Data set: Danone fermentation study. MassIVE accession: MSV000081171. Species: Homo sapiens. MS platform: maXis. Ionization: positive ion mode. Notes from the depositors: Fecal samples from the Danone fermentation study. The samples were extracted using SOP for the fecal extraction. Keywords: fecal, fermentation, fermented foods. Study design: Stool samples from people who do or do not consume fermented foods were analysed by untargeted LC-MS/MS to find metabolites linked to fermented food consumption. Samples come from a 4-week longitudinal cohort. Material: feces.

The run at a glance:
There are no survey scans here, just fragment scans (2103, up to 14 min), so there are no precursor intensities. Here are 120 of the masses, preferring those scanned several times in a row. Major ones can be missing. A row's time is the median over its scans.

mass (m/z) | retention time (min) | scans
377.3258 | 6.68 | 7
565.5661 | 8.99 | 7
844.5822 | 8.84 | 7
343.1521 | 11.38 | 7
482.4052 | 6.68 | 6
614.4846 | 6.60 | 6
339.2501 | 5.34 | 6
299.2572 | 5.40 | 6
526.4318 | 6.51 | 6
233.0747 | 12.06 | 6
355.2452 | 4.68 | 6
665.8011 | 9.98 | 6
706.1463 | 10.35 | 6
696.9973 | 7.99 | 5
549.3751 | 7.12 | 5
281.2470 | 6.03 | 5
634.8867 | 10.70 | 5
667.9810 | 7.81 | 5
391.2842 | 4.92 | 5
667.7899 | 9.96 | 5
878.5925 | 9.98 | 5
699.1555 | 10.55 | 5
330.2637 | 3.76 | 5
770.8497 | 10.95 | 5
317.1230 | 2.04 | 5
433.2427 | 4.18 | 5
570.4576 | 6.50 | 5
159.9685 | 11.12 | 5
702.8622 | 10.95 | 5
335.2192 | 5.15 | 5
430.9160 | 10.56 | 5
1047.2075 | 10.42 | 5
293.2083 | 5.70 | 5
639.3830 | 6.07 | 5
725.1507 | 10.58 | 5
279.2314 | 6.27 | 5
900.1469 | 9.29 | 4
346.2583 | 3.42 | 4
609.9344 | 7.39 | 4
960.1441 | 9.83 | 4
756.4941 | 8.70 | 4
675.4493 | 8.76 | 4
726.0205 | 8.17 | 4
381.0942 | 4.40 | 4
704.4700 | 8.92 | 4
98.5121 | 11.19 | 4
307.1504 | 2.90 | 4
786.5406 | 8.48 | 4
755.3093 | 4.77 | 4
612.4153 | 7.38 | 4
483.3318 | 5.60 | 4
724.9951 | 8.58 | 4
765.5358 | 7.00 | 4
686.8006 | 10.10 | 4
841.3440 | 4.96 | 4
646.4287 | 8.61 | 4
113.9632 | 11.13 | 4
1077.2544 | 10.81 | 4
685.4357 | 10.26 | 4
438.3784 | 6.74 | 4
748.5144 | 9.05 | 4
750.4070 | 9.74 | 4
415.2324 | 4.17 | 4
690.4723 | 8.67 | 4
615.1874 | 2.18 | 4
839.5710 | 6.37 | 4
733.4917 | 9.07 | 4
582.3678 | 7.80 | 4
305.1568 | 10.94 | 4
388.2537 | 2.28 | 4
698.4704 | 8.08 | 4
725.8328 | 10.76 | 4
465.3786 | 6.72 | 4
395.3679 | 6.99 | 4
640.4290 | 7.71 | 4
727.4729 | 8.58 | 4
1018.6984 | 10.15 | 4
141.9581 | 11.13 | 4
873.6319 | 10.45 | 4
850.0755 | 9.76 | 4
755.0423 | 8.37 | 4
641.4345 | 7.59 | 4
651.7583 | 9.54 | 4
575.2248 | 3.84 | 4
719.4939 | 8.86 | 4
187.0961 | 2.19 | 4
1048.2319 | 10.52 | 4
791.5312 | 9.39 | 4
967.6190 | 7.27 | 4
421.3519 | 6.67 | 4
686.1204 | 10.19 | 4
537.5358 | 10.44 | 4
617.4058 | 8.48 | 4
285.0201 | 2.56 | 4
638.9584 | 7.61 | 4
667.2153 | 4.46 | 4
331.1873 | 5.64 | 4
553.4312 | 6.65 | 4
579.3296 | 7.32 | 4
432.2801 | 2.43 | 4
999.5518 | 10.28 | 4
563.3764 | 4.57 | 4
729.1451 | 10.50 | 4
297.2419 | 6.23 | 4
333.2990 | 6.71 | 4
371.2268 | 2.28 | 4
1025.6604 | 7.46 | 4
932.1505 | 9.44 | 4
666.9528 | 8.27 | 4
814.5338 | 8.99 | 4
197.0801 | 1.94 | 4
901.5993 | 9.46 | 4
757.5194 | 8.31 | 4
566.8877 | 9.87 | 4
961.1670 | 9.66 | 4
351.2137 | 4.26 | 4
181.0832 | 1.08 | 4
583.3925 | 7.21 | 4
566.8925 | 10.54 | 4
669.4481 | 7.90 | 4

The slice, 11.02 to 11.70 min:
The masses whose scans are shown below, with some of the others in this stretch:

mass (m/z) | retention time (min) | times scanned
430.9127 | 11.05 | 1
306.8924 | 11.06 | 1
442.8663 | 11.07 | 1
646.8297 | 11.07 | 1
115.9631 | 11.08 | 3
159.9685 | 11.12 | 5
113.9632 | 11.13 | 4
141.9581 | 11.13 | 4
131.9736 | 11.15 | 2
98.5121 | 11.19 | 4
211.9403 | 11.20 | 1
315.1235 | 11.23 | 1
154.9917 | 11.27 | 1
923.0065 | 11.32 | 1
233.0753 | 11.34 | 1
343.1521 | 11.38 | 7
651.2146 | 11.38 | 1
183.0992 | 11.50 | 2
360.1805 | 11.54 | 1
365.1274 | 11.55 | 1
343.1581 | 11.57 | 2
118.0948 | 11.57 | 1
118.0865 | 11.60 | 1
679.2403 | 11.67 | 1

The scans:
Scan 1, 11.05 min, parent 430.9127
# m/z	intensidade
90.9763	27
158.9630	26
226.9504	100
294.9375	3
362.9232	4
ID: Reads as salt cluster ion. Confidence 0.80.

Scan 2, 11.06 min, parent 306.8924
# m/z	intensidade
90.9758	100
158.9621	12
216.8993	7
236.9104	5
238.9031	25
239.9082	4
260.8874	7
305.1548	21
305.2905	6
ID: Reads as inorganic or metal-containing ion. Confidence 0.80.

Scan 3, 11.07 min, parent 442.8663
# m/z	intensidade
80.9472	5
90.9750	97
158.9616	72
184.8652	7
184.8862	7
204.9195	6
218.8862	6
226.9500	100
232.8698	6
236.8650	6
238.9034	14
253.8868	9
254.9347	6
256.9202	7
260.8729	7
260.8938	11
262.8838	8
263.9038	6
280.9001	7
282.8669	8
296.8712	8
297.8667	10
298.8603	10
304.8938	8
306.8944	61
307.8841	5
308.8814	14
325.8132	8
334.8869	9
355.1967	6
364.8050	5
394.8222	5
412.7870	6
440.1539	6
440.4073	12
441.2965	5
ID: Reads as inorganic or metal-containing ion. Confidence 0.65.

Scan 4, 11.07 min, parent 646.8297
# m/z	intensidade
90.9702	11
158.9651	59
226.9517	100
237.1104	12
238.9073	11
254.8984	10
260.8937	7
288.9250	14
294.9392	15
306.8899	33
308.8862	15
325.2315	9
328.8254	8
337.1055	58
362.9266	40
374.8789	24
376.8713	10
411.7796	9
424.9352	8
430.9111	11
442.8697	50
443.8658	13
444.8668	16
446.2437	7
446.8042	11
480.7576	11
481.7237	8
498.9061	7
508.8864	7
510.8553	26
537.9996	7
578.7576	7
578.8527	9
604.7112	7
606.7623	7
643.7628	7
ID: Reads as inorganic or metal-containing ion. Confidence 0.65.

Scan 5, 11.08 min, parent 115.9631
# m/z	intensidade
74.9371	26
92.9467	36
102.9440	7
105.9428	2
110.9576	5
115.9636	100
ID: Reads as inorganic or metal-containing ion. A better scan would help confirm this. Confidence 0.78.

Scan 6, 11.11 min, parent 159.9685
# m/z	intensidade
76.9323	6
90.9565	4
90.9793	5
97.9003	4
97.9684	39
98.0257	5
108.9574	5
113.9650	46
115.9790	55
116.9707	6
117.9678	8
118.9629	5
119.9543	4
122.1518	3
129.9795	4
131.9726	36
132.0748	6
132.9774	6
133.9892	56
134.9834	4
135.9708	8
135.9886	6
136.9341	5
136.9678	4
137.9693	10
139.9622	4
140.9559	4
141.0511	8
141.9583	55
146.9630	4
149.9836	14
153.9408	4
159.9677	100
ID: Reads as inorganic or metal-containing ion. Confidence 0.80.

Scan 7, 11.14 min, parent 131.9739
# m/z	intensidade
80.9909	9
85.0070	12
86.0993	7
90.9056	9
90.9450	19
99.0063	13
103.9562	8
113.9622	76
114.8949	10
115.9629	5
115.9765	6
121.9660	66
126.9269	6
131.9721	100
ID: Reads as inorganic or metal-containing ion. Confidence 0.80.

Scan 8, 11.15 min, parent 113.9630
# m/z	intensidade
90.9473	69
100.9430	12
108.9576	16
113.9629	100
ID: Reads as inorganic or metal-containing ion. Confidence 0.80.

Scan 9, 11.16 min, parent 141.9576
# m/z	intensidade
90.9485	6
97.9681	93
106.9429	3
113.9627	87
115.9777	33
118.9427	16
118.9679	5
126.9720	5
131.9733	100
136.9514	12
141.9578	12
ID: Reads as inorganic or metal-containing ion. Confidence 0.80.

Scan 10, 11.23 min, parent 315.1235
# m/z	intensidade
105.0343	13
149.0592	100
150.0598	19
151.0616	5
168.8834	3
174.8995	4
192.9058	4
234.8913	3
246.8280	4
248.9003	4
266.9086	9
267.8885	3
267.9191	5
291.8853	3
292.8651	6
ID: [M+H]+ of C18H18O5, probably Diethylene glycol dibenzoate, O=C(OCCOCCOC(=O)c1ccccc1)c1ccccc1. A better scan would help confirm this. Confidence 0.83.
Fragment ions: m/z 105.0343 C7H5O+ benzoyl; m/z 149.0592 C9H9O2+ loss of C9H10O3
Chance of each structure for C18H18O5 [M+H]+: Diethylene glycol dibenzoate, O=C(OCCOCCOC(=O)c1ccccc1)c1ccccc1, p=83%; other, p=17%

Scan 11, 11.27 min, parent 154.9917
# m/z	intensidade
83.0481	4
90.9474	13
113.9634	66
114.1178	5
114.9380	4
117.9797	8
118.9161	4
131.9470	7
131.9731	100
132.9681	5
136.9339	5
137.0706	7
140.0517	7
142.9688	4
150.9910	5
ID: Reads as inorganic or metal-containing ion. Confidence 0.80.

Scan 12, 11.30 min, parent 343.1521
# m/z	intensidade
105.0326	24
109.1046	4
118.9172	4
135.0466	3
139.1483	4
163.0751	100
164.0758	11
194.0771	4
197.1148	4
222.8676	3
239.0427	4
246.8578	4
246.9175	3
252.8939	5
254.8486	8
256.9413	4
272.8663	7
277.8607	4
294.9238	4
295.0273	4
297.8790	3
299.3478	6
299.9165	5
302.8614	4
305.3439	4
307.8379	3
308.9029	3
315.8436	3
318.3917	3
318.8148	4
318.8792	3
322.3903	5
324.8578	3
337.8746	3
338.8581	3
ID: [M+H]+ of C20H22O5; a weak lead is Di(propylene glycol) dibenzoate, CC(COCC(C)OC(=O)c1ccccc1)OC(=O)c1ccccc1 or something close to it. Confidence 0.58.
Fragment ions: m/z 105.0326 C7H5O+; m/z 163.0751 C10H11O2+ loss of C10H12O3
Chance of each structure for C20H22O5 [M+H]+: Di(propylene glycol) dibenzoate, CC(COCC(C)OC(=O)c1ccccc1)OC(=O)c1ccccc1, p=43%; other, p=57%

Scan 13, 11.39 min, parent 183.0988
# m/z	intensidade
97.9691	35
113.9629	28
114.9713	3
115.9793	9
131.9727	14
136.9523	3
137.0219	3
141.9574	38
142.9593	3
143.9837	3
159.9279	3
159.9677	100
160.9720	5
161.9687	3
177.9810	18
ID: Reads as inorganic or metal-containing ion. Confidence 0.80.

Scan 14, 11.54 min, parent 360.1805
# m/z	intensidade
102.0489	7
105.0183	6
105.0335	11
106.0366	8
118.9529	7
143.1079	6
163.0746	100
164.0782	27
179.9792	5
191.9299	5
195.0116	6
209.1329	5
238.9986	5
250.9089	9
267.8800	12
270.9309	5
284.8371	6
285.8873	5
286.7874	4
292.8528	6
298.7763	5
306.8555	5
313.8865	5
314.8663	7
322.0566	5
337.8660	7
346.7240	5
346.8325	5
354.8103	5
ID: The ion is C20H26NO5+. Confidence 0.97.
Fragment ions: m/z 105.0183 C3H5O4+; m/z 105.0335 C7H5O+; m/z 163.0746 C10H11O2+ loss of C10H15NO3; m/z 209.1329 C16H17+ loss of C4H9NO5

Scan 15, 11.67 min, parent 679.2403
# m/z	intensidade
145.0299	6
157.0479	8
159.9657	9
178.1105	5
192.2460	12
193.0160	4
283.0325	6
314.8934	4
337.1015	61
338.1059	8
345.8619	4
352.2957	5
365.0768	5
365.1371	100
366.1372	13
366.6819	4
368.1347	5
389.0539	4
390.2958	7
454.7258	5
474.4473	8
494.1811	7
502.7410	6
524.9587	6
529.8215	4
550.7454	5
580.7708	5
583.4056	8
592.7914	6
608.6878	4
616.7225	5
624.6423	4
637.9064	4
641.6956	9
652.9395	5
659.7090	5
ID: Tentative composition C35H35N8O5S+. A better scan would help confirm this. Confidence 0.72.
Fragment ions: m/z 368.1347 C18H18N5O4+; m/z 494.1811 C28H24N5O4+ loss of C7H11N3OS
Chance of each structure for C35H34N8O5S [M+H]+: [C-]#[N+]C(=Cc1cc2c(s1)-c1ccc(N(C)CCOC(=O)NCc3ccc(COc4nc(N)nc5nc[nH]c45)cc3)cc1C2(C)C)C(=O)OC, p=13%; COC(=O)C(C#N)=Cc1cc2c(s1)-c1ccc(N(C)CCOC(=O)NCc3ccc(COc4nc(N)nc5nc[nH]c45)cc3)cc1C2(C)C, p=7%; other, p=80%

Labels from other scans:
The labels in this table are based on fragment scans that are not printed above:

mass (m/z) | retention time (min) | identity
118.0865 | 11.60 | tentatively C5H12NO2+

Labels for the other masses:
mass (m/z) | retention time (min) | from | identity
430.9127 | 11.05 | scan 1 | probably a salt cluster ion
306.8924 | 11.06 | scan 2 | probably an inorganic or metal-containing ion
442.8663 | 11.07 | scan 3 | probably an inorganic or metal-containing ion
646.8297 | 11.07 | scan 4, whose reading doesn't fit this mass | unassigned
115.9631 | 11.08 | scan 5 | probably an inorganic or metal-containing ion
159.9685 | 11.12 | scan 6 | probably an inorganic or metal-containing ion
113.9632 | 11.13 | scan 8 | probably an inorganic or metal-containing ion
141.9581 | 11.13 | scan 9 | probably an inorganic or metal-containing ion
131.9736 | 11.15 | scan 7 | probably an inorganic or metal-containing ion
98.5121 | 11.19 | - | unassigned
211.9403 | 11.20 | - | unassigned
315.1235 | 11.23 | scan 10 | likely Diethylene glycol dibenzoate, C18H18O5 [M+H]+, usually a lab contaminant
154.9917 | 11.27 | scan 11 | probably an inorganic or metal-containing ion
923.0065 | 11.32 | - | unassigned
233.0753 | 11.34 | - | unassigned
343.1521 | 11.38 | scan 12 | tentatively Di(propylene glycol) dibenzoate or an isomer, C20H22O5 [M+H]+, usually a lab contaminant
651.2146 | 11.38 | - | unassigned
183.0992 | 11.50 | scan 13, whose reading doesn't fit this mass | unassigned
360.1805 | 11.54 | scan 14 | C20H26NO5+
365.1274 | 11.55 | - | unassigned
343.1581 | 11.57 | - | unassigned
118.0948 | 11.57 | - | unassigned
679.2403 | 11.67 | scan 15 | tentatively C35H35N8O5S+